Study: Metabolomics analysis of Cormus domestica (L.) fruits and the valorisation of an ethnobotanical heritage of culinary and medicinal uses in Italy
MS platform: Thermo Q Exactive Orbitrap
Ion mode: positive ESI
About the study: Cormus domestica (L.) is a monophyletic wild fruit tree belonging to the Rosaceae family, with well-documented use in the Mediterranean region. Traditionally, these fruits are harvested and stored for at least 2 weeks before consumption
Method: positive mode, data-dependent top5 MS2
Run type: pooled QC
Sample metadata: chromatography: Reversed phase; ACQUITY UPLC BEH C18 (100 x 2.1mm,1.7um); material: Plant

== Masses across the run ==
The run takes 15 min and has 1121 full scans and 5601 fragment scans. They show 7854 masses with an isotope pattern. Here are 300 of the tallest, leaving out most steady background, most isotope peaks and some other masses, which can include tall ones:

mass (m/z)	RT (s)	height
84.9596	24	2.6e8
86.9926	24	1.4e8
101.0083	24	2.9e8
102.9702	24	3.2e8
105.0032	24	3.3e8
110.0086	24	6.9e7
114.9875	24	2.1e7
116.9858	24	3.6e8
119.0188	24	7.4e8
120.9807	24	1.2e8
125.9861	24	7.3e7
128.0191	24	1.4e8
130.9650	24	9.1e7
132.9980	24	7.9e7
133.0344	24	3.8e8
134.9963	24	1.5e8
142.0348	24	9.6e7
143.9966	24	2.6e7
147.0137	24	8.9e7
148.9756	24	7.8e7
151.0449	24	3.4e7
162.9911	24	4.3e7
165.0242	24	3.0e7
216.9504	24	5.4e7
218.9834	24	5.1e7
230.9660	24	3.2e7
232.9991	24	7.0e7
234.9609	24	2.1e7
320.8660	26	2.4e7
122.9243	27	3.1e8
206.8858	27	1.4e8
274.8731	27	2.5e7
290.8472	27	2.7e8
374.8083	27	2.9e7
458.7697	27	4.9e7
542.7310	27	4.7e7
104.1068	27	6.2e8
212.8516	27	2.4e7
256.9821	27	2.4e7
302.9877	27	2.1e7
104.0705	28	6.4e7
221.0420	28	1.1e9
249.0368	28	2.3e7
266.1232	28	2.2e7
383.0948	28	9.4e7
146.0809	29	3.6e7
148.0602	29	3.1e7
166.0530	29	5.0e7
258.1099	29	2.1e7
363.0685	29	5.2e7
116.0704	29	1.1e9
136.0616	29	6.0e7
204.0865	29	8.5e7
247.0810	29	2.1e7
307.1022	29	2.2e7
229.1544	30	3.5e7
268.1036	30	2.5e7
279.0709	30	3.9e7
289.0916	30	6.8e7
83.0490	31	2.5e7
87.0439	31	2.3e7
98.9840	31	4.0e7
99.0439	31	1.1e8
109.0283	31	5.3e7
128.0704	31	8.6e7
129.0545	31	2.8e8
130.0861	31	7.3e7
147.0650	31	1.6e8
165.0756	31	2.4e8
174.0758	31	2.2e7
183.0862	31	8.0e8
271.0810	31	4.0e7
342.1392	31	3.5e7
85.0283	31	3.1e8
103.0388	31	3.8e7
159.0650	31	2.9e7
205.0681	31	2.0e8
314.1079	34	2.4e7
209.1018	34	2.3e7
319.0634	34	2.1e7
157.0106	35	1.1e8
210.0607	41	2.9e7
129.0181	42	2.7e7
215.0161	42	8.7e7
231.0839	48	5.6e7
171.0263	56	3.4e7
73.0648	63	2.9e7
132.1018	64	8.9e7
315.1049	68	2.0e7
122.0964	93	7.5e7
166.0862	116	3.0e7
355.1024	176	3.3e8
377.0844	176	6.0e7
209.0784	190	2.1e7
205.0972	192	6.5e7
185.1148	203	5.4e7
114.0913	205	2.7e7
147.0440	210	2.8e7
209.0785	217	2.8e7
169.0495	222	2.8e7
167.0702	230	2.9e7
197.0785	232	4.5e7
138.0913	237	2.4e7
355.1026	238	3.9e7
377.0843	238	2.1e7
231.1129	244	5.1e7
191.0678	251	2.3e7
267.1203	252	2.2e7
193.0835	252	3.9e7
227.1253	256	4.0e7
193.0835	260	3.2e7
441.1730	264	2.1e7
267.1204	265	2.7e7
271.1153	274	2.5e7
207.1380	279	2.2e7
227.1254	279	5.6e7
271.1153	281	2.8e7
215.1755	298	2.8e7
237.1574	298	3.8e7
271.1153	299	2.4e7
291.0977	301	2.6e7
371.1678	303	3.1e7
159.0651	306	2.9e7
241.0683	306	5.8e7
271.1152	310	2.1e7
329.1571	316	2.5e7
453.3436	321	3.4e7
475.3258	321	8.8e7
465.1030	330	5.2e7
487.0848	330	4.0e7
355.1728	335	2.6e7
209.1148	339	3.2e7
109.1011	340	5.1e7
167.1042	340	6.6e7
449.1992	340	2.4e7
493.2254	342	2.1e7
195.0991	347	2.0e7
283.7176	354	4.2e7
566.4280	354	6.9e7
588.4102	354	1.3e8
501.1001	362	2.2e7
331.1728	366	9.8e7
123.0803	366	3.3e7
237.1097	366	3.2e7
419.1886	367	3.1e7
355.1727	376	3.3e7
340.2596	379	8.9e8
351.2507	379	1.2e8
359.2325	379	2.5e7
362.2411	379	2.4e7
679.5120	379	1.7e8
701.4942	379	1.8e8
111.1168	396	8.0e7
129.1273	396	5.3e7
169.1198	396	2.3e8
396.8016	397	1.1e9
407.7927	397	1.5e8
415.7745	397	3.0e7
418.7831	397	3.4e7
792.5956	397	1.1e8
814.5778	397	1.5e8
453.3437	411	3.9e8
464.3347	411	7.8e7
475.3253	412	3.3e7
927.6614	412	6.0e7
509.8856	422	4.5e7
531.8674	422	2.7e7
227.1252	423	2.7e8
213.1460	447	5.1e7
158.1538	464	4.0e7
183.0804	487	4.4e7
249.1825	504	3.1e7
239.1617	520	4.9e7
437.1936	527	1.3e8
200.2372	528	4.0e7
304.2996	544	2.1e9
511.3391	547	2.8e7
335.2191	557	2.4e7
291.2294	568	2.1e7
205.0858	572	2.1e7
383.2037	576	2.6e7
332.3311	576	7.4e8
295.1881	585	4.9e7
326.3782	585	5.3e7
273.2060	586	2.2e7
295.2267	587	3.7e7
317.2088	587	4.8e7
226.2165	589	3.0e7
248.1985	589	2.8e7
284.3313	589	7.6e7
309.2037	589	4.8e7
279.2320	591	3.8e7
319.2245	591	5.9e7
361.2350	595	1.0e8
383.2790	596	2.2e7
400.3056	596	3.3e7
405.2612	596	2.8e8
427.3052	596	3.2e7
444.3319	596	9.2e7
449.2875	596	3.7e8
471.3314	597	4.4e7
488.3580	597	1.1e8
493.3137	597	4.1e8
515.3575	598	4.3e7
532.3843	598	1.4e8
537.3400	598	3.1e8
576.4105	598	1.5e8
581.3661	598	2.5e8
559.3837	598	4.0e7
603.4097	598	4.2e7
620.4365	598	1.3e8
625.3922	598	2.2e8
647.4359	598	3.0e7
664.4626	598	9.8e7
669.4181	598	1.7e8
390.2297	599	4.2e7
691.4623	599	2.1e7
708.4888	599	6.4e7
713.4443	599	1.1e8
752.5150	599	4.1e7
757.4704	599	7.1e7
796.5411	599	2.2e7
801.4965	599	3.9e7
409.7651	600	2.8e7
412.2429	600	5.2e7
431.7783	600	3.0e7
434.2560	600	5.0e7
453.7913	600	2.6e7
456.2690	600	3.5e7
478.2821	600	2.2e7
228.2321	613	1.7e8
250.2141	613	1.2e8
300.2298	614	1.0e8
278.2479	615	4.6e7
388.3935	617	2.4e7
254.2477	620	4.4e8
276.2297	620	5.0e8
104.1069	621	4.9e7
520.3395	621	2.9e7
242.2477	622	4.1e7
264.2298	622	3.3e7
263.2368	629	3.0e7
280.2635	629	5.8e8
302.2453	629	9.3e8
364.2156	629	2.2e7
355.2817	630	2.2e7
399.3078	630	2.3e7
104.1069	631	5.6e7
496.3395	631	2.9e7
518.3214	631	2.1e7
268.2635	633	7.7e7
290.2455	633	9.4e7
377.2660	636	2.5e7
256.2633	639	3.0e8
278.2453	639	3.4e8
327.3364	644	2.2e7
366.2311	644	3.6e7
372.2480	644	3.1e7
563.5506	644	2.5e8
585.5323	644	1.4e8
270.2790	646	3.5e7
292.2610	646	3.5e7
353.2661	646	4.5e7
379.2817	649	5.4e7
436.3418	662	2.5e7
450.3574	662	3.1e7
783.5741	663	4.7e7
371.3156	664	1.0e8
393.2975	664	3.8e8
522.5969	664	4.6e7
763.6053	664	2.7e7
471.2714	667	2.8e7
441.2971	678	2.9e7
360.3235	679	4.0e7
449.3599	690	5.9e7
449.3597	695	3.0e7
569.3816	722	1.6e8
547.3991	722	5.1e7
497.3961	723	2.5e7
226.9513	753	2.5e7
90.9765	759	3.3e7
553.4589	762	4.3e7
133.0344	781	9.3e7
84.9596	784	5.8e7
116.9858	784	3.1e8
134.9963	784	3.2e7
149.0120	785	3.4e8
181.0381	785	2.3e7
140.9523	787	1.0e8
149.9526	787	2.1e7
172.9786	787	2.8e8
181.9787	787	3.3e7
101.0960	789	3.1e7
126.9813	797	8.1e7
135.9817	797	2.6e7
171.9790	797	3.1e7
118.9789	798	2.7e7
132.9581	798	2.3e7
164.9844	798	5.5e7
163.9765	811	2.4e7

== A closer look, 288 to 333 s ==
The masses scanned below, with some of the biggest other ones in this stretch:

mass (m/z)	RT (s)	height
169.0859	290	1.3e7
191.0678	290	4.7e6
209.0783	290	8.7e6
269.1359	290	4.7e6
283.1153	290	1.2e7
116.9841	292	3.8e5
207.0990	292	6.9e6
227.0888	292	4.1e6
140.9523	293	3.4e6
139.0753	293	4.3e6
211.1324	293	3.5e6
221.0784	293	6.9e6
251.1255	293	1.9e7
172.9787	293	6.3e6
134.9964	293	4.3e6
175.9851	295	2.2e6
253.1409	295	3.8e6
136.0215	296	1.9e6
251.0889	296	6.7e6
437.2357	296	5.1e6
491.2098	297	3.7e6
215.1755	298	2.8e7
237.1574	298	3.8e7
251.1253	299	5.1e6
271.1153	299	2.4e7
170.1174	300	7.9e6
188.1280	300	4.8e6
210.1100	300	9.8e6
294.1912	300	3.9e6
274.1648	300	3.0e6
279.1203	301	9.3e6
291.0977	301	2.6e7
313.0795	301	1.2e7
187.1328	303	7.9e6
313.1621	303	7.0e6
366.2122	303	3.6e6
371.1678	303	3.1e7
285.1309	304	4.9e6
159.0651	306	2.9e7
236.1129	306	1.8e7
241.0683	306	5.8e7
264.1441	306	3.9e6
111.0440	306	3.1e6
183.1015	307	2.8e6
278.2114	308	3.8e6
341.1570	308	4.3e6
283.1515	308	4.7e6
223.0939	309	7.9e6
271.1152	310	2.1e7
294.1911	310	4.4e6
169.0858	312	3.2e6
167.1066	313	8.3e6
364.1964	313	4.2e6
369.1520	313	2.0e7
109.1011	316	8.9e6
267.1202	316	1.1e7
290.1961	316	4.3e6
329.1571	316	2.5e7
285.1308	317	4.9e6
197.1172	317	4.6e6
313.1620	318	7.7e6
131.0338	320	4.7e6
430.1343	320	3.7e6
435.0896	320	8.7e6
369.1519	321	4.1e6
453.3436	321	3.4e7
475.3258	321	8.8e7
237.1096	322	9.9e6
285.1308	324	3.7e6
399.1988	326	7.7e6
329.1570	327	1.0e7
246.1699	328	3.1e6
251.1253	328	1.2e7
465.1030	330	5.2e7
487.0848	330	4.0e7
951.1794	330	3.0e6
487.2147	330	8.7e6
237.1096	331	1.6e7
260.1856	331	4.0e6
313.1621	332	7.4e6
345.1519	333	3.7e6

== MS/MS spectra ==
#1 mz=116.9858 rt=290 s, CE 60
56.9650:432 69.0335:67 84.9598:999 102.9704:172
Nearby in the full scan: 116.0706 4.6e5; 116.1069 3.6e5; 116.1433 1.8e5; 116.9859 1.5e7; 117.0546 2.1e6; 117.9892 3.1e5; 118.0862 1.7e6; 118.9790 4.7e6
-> Reads as inorganic or metal-containing ion. Confidence 0.80.

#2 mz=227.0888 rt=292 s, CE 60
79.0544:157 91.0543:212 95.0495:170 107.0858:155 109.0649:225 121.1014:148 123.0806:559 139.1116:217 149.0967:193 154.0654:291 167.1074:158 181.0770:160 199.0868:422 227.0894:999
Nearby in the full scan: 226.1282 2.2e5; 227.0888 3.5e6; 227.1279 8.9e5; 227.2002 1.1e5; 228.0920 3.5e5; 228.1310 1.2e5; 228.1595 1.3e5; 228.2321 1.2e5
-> Best ion formula, uncertain: C9H16NaO5+. This ion alone may not settle the call. Confidence 0.88.
Peaks:
227.0894 C9H16NaO5+ precursor
123.0806 C8H11O+
109.0649 C7H9O+
107.0858 C8H11+
95.0495 C6H7O+
91.0543 C7H7+
79.0544 C6H7+

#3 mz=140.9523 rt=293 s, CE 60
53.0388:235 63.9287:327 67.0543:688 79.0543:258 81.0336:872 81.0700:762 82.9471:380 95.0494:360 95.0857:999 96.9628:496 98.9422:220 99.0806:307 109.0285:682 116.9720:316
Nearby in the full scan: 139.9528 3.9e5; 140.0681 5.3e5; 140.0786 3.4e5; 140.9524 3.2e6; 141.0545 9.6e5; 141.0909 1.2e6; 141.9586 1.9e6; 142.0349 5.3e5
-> Mass differences fit C2H2O to 98.9422, CO2 to 96.9628.

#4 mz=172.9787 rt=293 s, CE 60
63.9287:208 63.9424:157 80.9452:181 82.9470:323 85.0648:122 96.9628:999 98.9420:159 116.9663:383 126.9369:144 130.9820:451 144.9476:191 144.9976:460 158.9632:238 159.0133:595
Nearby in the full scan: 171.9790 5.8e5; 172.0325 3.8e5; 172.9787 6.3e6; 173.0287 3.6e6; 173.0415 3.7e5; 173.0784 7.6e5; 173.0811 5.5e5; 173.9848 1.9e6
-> Reads as inorganic or metal-containing ion. Confidence 0.80.

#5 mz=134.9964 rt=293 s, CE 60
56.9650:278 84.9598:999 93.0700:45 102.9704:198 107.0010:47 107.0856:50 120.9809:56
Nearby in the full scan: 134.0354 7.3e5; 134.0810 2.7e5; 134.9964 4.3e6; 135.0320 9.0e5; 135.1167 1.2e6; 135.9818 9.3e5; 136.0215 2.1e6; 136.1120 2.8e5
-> Reads as calcium adduct ion (CaC2H7O4+). Confidence 0.78.

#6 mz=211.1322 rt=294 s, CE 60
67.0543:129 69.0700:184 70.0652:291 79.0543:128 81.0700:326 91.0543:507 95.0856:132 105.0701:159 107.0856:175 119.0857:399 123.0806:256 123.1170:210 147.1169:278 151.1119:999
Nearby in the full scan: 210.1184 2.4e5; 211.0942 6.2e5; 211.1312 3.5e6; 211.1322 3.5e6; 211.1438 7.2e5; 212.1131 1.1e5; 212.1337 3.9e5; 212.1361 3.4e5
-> Mass differences fit C2H4O2 to 151.1119. Fragments with one fitting formula: 151.1119 C10H15O+, 147.1169 C11H15+, 123.1170 C9H15+, 123.0806 C8H11O+, 119.0857 C9H11+, 107.0856 C8H11+, 105.0701 C8H9+, 95.0856 C7H11+, 91.0543 C7H7+, 81.0700 C6H9+, 79.0543 C6H7+, 69.0700 C5H9+, 67.0543 C5H7+. The spectrum may be mixed.

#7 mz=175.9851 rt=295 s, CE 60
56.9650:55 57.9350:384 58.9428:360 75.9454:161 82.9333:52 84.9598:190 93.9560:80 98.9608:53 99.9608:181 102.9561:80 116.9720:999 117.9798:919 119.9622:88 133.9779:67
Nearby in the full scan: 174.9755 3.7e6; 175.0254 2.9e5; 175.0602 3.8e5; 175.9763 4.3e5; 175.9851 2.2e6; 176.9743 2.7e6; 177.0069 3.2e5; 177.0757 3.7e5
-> Reads as inorganic or metal-containing ion. Confidence 0.80.

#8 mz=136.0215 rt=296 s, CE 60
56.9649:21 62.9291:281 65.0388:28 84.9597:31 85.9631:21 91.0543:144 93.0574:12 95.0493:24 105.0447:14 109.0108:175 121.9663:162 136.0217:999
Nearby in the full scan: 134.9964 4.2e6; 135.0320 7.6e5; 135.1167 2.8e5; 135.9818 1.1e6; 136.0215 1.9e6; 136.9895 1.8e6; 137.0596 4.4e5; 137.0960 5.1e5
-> Best ion formula, uncertain: C7H6NS+.

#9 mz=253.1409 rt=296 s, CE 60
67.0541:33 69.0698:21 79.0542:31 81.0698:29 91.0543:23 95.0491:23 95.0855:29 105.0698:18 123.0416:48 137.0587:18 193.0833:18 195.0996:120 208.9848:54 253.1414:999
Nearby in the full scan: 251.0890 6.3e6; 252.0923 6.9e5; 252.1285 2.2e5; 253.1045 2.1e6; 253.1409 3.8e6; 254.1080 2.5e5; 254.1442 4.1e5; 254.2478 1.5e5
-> Best ion formula, uncertain: C12H22NaO4+. This spectrum alone may not be enough to confirm it. Confidence 0.79.
Peaks:
253.1414 C12H22NaO4+ precursor
195.0996 C9H16NaO3+ (loss of C3H6O)
193.0833 C9H14NaO3+ (loss of C3H8O)
123.0416 C5H8NaO2+
105.0698 C8H9+
95.0855 C7H11+
95.0491 C6H7O+
91.0543 C7H7+
81.0698 C6H9+
79.0542 C6H7+
69.0698 C5H9+
67.0541 C5H7+

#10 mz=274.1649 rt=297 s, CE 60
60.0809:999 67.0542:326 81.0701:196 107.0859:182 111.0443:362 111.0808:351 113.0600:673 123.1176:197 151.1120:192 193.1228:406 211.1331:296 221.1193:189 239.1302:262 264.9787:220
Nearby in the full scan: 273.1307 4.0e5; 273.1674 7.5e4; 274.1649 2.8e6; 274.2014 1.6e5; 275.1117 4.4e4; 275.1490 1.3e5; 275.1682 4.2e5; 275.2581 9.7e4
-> Best ion formula, uncertain: C13H24NO5+. Confidence 0.54.
Peaks:
211.1331 C12H19O3+ (loss of CH5NO2)
193.1228 C12H17O2+
151.1120 C10H15O+
123.1176 C9H15+
113.0600 C6H9O2+
111.0808 C7H11O+
111.0443 C6H7O2+
107.0859 C8H11+
81.0701 C6H9+
67.0542 C5H7+
60.0809 C3H10N+

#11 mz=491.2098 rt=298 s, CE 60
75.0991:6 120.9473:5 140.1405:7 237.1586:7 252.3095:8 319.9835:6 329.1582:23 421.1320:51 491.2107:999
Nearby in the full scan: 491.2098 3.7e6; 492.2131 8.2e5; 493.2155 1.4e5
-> Best ion formula, uncertain: C20H36NaO12+. A better scan would help confirm this. Confidence 0.75.
Peaks:
491.2107 C20H36NaO12+ precursor
421.1320 C15H26NaO12+ (loss of C5H10)
329.1582 C14H26NaO7+

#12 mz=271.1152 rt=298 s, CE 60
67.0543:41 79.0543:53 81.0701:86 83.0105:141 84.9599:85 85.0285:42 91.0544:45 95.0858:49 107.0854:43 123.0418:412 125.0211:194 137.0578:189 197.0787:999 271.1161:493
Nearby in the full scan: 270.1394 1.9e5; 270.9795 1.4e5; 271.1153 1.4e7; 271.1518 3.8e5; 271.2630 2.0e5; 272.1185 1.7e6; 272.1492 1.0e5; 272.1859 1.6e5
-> Best ion formula, uncertain: C11H20NaO6+. Confidence 0.74.
Peaks:
271.1161 C11H20NaO6+ precursor
197.0787 C8H14NaO4+ (loss of C3H6O2)
137.0578 C6H10NaO2+
125.0211 C4H6NaO3+
123.0418 C5H8NaO2+
107.0854 C8H11+
95.0858 C7H11+
91.0544 C7H7+
85.0285 C4H5O2+
83.0105 C2H4NaO2+
81.0701 C6H9+
79.0543 C6H7+
67.0543 C5H7+

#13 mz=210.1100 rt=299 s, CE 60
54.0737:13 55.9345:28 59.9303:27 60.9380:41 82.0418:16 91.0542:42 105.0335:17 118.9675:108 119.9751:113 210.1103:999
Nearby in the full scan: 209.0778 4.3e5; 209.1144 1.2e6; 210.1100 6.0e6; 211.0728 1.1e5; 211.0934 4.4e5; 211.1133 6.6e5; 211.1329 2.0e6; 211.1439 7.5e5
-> The ion is C9H17NNaO3+. This ion alone may not settle the call.

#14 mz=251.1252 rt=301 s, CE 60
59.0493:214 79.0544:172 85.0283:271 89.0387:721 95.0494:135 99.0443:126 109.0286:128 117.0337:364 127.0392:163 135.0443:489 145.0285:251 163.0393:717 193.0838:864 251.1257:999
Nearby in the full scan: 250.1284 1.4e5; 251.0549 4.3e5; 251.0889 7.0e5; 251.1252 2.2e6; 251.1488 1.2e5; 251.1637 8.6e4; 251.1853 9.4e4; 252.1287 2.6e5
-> Best ion formula, uncertain: C12H20NaO4+. A better scan would help confirm this. Confidence 0.81.
Peaks:
251.1257 C12H20NaO4+ precursor
193.0838 C9H14NaO3+ (loss of C3H6O)
135.0443 C8H7O2+
127.0392 C6H7O3+
117.0337 C8H5O+
109.0286 C6H5O2+
99.0443 C5H7O2+
95.0494 C6H7O+
89.0387 C7H5+
85.0283 C4H5O2+
79.0544 C6H7+
59.0493 C3H7O+

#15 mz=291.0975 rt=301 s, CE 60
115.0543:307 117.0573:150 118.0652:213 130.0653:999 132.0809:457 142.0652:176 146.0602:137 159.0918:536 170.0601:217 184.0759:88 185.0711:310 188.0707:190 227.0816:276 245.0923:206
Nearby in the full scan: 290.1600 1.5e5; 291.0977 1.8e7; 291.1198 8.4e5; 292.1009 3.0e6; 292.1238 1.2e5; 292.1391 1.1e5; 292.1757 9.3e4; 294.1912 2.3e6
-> [M+H]+ of C14H14N2O5; best candidate, uncertain: Malonyltryptophan, O=C(O)CC(=O)NC(Cc1c[nH]c2ccccc12)C(=O)O. Confidence 0.66.
Peaks:
245.0923 C13H13N2O3+ (loss of CH2O2)
227.0816 C13H11N2O2+ (loss of CH2O2 + H2O)
188.0707 C11H10NO2+
185.0711 C11H9N2O+
184.0759 C12H10NO+
170.0601 C11H8NO+
159.0918 C10H11N2+
146.0602 C9H8NO+
142.0652 C10H8N+
132.0809 C9H10N+
130.0653 C9H8N+
118.0652 C8H8N+
117.0573 C8H7N+•
115.0543 C9H7+
Structure candidates for C14H14N2O5 [M+H]+, most likely first:
Malonyltryptophan, O=C(O)CC(=O)NC(Cc1c[nH]c2ccccc12)C(=O)O, p=0.66
not listed, p=0.34

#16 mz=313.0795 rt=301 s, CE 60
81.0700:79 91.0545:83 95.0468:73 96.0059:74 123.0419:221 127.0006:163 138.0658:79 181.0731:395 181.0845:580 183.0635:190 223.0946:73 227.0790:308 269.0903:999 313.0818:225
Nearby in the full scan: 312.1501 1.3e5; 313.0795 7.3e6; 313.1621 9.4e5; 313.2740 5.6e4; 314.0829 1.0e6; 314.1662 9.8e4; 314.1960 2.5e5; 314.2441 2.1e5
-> Comes out with scan 15, and together they fit one molecule, C14H14N2O5, as [M+H]+ there and [M+Na]+ here. [M+Na]+ of C14H14N2O5; best candidate, uncertain: Malonyltryptophan, O=C(O)CC(=O)NC(Cc1c[nH]c2ccccc12)C(=O)O. Confidence 0.60. Likely class: Carboxylic acids and derivatives.
Peaks:
313.0818 C14H14N2NaO5+ precursor
269.0903 C13H14N2NaO3+ (loss of CO2)
227.0790 C11H12N2NaO2+ (loss of C3H2O3)
181.0731 C10H10N2Na+
127.0006 C3H4NaO4+
123.0419 C5H8NaO2+
96.0059 C2H3NNaO2+
95.0468 C4H8NaO+
91.0545 C7H7+
81.0700 C6H9+
Structure candidates for C14H14N2O5 [M+Na]+, most likely first:
Malonyltryptophan, O=C(O)CC(=O)NC(Cc1c[nH]c2ccccc12)C(=O)O, p=0.60
not listed, p=0.40

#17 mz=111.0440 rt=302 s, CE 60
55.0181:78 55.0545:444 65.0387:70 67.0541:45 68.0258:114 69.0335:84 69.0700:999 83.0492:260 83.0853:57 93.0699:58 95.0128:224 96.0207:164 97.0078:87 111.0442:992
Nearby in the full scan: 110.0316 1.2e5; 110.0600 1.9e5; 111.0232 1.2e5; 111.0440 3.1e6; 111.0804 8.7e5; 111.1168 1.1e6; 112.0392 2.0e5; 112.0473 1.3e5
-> The ion is C6H7O2+. Confidence 1.00.
Peaks:
111.0442 C6H7O2+ precursor
96.0207 C5H4O2+•
95.0128 C5H3O2+ (loss of CH4)
83.0492 C5H7O+ (loss of CO)
69.0335 C4H5O+ (loss of C2H2O)
67.0541 C5H7+ (loss of CO2)
65.0387 C5H5+ (loss of CH2O2)
55.0545 C4H7+ (loss of C2O2)
55.0181 C3H3O+ (loss of C3H4O)

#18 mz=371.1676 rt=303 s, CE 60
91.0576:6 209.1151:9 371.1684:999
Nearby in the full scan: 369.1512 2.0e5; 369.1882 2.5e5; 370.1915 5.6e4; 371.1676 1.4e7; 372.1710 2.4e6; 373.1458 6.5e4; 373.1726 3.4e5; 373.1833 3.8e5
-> Best ion formula, uncertain: C16H28NaO8+. Confidence 0.76.
Peaks:
371.1684 C16H28NaO8+ precursor
209.1151 C10H18NaO3+

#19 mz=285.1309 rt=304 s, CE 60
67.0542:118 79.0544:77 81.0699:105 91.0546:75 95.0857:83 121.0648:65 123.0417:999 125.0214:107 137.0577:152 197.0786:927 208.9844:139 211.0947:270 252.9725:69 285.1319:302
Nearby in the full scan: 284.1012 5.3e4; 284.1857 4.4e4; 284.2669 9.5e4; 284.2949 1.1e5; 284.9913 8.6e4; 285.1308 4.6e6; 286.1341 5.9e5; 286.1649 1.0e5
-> Likely formula C12H22O6 ([M+Na]+, ion C12H22NaO6+). Confidence 0.72.
Peaks:
285.1319 C12H22NaO6+ precursor
211.0947 C9H16NaO4+ (loss of C3H6O2)
197.0786 C8H14NaO4+ (loss of C4H8O2)
137.0577 C6H10NaO2+
125.0214 C4H6NaO3+
123.0417 C5H8NaO2+
121.0648 C8H9O+
95.0857 C7H11+
91.0546 C7H7+
81.0699 C6H9+
79.0544 C6H7+
67.0542 C5H7+

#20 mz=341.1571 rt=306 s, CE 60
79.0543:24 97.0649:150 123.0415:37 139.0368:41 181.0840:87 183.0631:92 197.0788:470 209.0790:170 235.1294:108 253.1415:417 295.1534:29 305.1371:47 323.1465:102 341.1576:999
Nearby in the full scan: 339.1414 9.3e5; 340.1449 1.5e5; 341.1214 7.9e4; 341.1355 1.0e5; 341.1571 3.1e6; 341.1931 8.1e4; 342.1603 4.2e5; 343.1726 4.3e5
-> Best ion formula, uncertain: C15H26NaO7+. Confidence 0.72.
Peaks:
341.1576 C15H26NaO7+ precursor
323.1465 C15H24NaO6+ (loss of H2O)
253.1415 C12H22NaO4+ (loss of C3H4O3)
209.0790 C9H14NaO4+
197.0788 C8H14NaO4+
183.0631 C7H12NaO4+
181.0840 C8H14NaO3+
139.0368 C5H8NaO3+
123.0415 C5H8NaO2+
97.0649 C6H9O+
79.0543 C6H7+

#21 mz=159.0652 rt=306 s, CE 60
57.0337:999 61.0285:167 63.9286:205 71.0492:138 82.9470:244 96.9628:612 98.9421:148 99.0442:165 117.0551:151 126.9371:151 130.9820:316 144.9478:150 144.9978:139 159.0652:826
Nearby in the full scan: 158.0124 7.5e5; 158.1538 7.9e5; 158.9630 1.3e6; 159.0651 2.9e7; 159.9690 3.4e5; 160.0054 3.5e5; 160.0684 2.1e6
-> Best ion formula, uncertain: C7H11O4+. Possibly formed in the source.

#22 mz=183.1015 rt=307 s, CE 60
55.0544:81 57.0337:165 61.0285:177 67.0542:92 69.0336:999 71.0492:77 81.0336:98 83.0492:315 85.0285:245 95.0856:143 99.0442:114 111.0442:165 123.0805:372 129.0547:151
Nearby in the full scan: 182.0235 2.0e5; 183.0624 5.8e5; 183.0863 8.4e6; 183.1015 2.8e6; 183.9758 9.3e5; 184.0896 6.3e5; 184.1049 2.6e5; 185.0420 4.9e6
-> Likely formula C10H14O3 ([M+H]+, ion C10H15O3+). Confidence 0.76. The spectrum may be mixed.
Peaks:
129.0547 C6H9O3+ (loss of C4H6)
123.0805 C8H11O+ (loss of C2H4O2)
111.0442 C6H7O2+ (loss of C4H8O)
99.0442 C5H7O2+ (loss of C5H8O)
95.0856 C7H11+ (loss of C3H4O3)
85.0285 C4H5O2+ (loss of C6H10O)
83.0492 C5H7O+
81.0336 C5H5O+
71.0492 C4H7O+
69.0336 C4H5O+
67.0542 C5H7+
61.0285 C2H5O2+
57.0337 C3H5O+
55.0544 C4H7+

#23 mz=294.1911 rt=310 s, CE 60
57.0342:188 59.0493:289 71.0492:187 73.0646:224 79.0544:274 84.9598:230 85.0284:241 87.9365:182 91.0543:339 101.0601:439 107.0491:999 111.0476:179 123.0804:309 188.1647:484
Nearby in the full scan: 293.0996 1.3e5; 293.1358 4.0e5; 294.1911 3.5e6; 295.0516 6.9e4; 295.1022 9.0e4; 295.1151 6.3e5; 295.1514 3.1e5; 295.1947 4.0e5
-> Level 4: C13H28NO6+.
Peaks:
188.1647 C10H22NO2+
123.0804 C8H11O+
107.0491 C7H7O+
101.0601 C5H9O2+
91.0543 C7H7+
85.0284 C4H5O2+
79.0544 C6H7+
73.0646 C4H9O+
71.0492 C4H7O+
59.0493 C3H7O+
57.0342 C3H5O+

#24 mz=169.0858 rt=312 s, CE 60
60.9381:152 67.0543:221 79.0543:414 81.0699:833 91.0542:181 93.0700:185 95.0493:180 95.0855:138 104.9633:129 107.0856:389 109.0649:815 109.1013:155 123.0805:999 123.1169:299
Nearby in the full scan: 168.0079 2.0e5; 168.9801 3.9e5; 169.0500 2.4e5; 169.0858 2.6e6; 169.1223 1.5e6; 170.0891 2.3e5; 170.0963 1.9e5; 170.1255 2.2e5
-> Mass differences fit CH2O2 to 123.0805, C2H4O2 to 109.0649. Fragments with one fitting formula: 123.0805 C8H11O+, 109.1013 C8H13+, 109.0649 C7H9O+, 107.0856 C8H11+, 95.0855 C7H11+, 95.0493 C6H7O+, 93.0700 C7H9+, 91.0542 C7H7+, 81.0699 C6H9+, 79.0543 C6H7+, 67.0543 C5H7+. The spectrum may be mixed.

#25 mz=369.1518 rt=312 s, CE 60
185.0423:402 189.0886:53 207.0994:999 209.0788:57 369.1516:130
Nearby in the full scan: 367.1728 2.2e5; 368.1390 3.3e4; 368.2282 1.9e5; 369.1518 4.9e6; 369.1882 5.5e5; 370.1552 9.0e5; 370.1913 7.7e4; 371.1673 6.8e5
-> Likely formula C16H26O8 ([M+Na]+, ion C16H26NaO8+). Confidence 1.00.
Peaks:
369.1516 C16H26NaO8+ precursor
209.0788 C9H14NaO4+
207.0994 C10H16NaO3+
189.0886 C10H14NaO2+
185.0423 C6H10NaO5+

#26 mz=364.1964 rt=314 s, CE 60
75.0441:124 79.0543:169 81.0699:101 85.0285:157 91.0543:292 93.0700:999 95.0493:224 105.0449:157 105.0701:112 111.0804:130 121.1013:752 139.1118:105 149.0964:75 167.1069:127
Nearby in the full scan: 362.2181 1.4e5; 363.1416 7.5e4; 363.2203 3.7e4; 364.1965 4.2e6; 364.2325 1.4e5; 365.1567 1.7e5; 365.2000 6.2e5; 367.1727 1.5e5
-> Appears at about the same time as scan 25, and together they fit one molecule, C16H26O8, as [M+Na]+ there and [M+NH4]+ here. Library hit: [(2S,3R,4S,5S,6R)-3,4,5-trihydroxy-6-(hydroxymethyl)oxan-2-yl] (2E,6E)-8-hydroxy-2,6-dimethylocta-2,6-dienoate; C16H26O8; [M+NH4]+; CC(=CCCC(C)=CCO)C(=O)OC1OC(CO)C(O)C(O)C1O. Isomers are not excluded. Belongs to Prenol lipids.
Peaks:
149.0964 C10H13O+
139.1118 C9H15O+
121.1013 C9H13+
111.0804 C7H11O+
105.0701 C8H9+
95.0493 C6H7O+
93.0700 C7H9+
91.0543 C7H7+
85.0285 C4H5O2+
81.0699 C6H9+
79.0543 C6H7+
75.0441 C3H7O2+

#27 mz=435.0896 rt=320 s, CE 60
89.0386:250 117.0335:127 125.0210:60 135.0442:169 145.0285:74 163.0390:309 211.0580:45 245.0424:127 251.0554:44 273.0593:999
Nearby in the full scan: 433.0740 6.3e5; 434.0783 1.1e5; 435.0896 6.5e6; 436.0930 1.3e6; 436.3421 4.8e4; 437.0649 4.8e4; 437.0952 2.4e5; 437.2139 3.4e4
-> Likely formula C18H20O11 ([M+Na]+, ion C18H20NaO11+). Confidence 0.98.
Peaks:
273.0593 C9H14NaO8+
251.0554 C12H11O6+
245.0424 C11H10NaO5+
211.0580 C8H12NaO5+
163.0390 C9H7O3+
145.0285 C9H5O2+
135.0442 C8H7O2+
125.0210 C4H6NaO3+
117.0335 C8H5O+
89.0386 C7H5+

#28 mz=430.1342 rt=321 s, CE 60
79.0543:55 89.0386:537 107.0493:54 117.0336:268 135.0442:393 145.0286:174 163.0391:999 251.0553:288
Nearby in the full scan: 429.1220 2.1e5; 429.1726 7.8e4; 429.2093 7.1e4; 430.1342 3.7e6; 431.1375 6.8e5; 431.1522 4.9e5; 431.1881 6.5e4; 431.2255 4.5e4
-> Comes out with scan 27, and together they fit one molecule, C18H20O11, as [M+Na]+ there and [M+NH4]+ here. The ion is then C18H24NO11+.
Peaks:
251.0553 C12H11O6+
163.0391 C9H7O3+
145.0286 C9H5O2+
135.0442 C8H7O2+
117.0336 C8H5O+
107.0493 C7H7O+
89.0386 C7H5+
79.0543 C6H7+

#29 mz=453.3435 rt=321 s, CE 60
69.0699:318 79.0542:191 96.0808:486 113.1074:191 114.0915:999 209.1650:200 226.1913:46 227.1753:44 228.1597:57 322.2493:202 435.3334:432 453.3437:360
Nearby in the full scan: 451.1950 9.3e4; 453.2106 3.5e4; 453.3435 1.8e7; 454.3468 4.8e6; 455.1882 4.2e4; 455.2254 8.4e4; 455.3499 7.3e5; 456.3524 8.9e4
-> The ion is C24H45N4O4+. Confidence 0.99. Likely class: Lactams.
Peaks:
453.3437 C24H45N4O4+ precursor
435.3334 C24H43N4O3+ (loss of H2O)
322.2493 C18H32N3O2+
228.1597 C12H22NO3+
227.1753 C12H23N2O2+
226.1913 C12H24N3O+
209.1650 C12H21N2O+
114.0915 C6H12NO+
113.1074 C6H13N2+
96.0808 C6H10N+
79.0542 C6H7+
69.0699 C5H9+

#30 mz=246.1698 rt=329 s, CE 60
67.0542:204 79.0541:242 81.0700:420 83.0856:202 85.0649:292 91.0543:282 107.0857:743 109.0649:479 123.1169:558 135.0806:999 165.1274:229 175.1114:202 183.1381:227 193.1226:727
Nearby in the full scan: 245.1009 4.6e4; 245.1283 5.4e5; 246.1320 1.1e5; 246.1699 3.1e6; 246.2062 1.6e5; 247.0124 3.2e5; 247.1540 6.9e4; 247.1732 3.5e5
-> The ion is C12H24NO4+. Confidence 1.00.
Peaks:
193.1226 C12H17O2+ (loss of 2 H2O + NH3)
183.1381 C11H19O2+ (loss of CH5NO2)
175.1114 C12H15O+
165.1274 C11H17O+
135.0806 C9H11O+
123.1169 C9H15+
109.0649 C7H9O+
107.0857 C8H11+
91.0543 C7H7+
85.0649 C5H9O+
83.0856 C6H11+
81.0700 C6H9+
79.0541 C6H7+
67.0542 C5H7+

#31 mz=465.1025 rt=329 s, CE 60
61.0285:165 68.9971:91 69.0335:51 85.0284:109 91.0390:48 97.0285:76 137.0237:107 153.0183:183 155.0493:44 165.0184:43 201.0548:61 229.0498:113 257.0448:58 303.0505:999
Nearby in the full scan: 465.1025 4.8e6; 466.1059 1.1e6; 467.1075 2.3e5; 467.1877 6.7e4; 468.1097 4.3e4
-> Hyperoside, C21H20O12, [M+H]+, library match (level 2). SMILES O=c1c(OC2OC(CO)C(O)C(O)C2O)c(-c2ccc(O)c(O)c2)oc2cc(O)cc(O)c12 A positional isomer or stereoisomer could give the same spectrum. Belongs to Phenylpropanoids and polyketides > Flavonoids.
Peaks:
303.0505 C15H11O7+
257.0448 C14H9O5+
229.0498 C13H9O4+
201.0548 C12H9O3+
165.0184 C8H5O4+
155.0493 C11H7O+
153.0183 C7H5O4+
137.0237 C7H5O3+
97.0285 C5H5O2+
91.0390 C3H7O3+
85.0284 C4H5O2+
69.0335 C4H5O+
68.9971 C3HO2+
61.0285 C2H5O2+

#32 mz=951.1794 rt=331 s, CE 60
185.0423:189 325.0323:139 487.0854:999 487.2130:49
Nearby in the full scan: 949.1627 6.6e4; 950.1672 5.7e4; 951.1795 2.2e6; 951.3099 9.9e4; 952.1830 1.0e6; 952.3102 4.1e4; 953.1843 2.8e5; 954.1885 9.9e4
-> Appears at about the same time as scan 31, and the two masses fit one molecule, C21H20O12, as [M+H]+ there and [2M+Na]+ here. So this ion is probably C42H40NaO24+.
Peaks:
487.2130 C30H31O6+
487.0854 C21H20NaO12+
325.0323 C15H10NaO7+
185.0423 C6H10NaO5+

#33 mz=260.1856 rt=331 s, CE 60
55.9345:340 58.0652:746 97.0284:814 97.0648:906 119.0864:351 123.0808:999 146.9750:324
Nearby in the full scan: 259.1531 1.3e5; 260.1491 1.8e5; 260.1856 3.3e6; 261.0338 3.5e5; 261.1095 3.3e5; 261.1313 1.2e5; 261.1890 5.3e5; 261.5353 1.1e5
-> The ion is C13H26NO4+. Confidence 0.94.
Peaks:
123.0808 C8H11O+
119.0864 C9H11+
97.0648 C6H9O+
97.0284 C5H5O2+
58.0652 C3H8N+

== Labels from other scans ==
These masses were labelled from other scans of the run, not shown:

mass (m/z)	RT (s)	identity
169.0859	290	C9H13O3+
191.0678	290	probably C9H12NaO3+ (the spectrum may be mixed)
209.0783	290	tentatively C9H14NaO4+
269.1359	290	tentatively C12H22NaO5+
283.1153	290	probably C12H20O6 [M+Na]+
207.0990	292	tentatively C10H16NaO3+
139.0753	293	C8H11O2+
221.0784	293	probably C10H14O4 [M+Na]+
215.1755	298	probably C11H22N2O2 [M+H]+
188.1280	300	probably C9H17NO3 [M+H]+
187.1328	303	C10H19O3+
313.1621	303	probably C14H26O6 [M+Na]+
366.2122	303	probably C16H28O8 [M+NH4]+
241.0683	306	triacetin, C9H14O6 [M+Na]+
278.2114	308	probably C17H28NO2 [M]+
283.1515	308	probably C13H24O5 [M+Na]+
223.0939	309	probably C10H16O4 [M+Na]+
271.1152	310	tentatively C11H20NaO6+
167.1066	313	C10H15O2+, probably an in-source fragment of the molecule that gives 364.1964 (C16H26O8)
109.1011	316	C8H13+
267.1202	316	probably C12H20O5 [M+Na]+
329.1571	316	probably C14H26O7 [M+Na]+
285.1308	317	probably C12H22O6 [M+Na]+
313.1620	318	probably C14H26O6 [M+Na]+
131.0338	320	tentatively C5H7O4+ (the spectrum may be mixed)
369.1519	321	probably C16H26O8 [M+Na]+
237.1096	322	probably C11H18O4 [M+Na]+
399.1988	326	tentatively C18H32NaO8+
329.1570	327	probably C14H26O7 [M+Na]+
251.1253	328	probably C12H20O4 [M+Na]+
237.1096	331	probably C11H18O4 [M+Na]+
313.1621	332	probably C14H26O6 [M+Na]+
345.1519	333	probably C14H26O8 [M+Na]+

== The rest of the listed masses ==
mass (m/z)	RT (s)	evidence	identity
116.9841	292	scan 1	probably an inorganic or metal-containing ion
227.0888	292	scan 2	tentatively C9H16NaO5+
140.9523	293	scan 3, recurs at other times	unassigned (perhaps background, or a peak's tail)
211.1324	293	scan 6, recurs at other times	unassigned (perhaps background, or a peak's tail)
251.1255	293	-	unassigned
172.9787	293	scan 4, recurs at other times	probably an inorganic or metal-containing ion (perhaps background, or a peak's tail)
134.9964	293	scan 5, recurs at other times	probably a calcium adduct ion (perhaps background, or a peak's tail)
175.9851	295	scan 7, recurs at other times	probably an inorganic or metal-containing ion (perhaps background, or a peak's tail)
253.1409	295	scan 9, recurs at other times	tentatively C12H22NaO4+ (perhaps background, or a peak's tail)
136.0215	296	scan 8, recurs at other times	tentatively C7H6NS+ (perhaps background, or a peak's tail)
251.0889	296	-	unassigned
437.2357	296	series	probably a PEG-type polymer or detergent, one of a series with steps of C2H4O
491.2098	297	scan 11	tentatively C20H36NaO12+
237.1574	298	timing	probably [M+Na]+ of the molecule that gives 215.1755 (C11H22N2O2)
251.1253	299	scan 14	tentatively C12H20NaO4+
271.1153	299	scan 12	tentatively C11H20NaO6+
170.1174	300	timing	probably [M+H-H2O]+ of the molecule that gives 188.1280 (C9H17NO3)
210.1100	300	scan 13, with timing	probably [M+Na]+ of the molecule that gives 188.1280 (C9H17NO3)
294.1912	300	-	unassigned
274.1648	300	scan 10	tentatively C13H24NO5+
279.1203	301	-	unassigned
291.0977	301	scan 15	tentatively Malonyltryptophan, C14H14N2O5 [M+H]+
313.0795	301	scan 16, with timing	probably [M+Na]+ of the molecule that gives 291.0977 (tentatively Malonyltryptophan)
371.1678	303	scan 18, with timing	probably [M+Na]+ of the molecule that gives 366.2122 (C16H28O8)
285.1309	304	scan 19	probably C12H22O6 [M+Na]+
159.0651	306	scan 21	tentatively C7H11O4+
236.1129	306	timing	probably [M+NH4]+ of the molecule that gives 241.0683 (triacetin)
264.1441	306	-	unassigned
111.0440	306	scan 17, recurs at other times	C6H7O2+ (perhaps background, or a peak's tail)
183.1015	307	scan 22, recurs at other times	probably C10H14O3 [M+H]+ (the spectrum may be mixed) (perhaps background, or a peak's tail)
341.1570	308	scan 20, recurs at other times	tentatively C15H26NaO7+ (perhaps background, or a peak's tail)
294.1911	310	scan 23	C13H28NO6+
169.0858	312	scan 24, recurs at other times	unassigned (perhaps background, or a peak's tail)
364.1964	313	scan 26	putatively [(2S,3R,4S,5S,6R)-3,4,5-trihydroxy-6-(hydroxymethyl)oxan-2-yl] (2E,6E)-8-hydroxy-2,6-dimethylocta-2,6-dienoate or an isomer, C16H26O8 [M+NH4]+
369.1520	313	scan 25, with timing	probably [M+Na]+ of the molecule that gives 364.1964 (C16H26O8)
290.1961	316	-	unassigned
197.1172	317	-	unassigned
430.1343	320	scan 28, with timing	probably [M+NH4]+ of the molecule that gives 435.0896 (C18H20O11)
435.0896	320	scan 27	probably C18H20O11 [M+Na]+
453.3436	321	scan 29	C24H45N4O4+
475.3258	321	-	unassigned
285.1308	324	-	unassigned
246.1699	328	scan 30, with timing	probably [M+NH4]+ of the molecule that gives 251.1253 (C12H20O4)
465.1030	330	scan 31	putatively Hyperoside or an isomer, C21H20O12 [M+H]+
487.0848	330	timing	probably [M+Na]+ of the molecule that gives 465.1030 (putatively Hyperoside or an isomer)
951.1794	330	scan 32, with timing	probably [2M+Na]+ of the molecule that gives 465.1030 (putatively Hyperoside or an isomer)
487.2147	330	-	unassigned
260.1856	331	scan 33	C13H26NO4+

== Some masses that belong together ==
- At 298 s, 2 masses probably come from one molecule, C11H22N2O2: 215.1755 [M+H]+ and 237.1574 [M+Na]+.
- At 300 s, 3 masses probably come from one molecule, C9H17NO3: 188.1280 [M+H]+, 210.1100 [M+Na]+ and 170.1174 [M+H-H2O]+.
- At 301 s, 2 masses probably come from one molecule, tentatively Malonyltryptophan (C14H14N2O5): 291.0977 [M+H]+ and 313.0795 [M+Na]+.
- At 303 s, 2 masses probably come from one molecule, C16H28O8: 366.2122 [M+NH4]+ and 371.1678 [M+Na]+.
- At 306 s, 2 masses probably come from one molecule, triacetin (C9H14O6): 241.0683 [M+Na]+ and 236.1129 [M+NH4]+.
- At 313 s, 3 masses probably come from one molecule, putatively [(2S,3R,4S,5S,6R)-3,4,5-trihydroxy-6-(hydroxymethyl)oxan-2-yl] (2E,6E)-8-hydroxy-2,6-dimethylocta-2,6-dienoate or an isomer (C16H26O8): 364.1964 [M+NH4]+, 369.1520 [M+Na]+ and 167.1066 fragment.
- At 320 s, 2 masses probably come from one molecule, C18H20O11: 435.0896 [M+Na]+ and 430.1343 [M+NH4]+.
- At 328 s, 2 masses probably come from one molecule, C12H20O4: 251.1253 [M+Na]+ and 246.1699 [M+NH4]+.
- At 330 s, 3 masses probably come from one molecule, putatively Hyperoside or an isomer (C21H20O12): 465.1030 [M+H]+, 487.0848 [M+Na]+ and 951.1794 [2M+Na]+.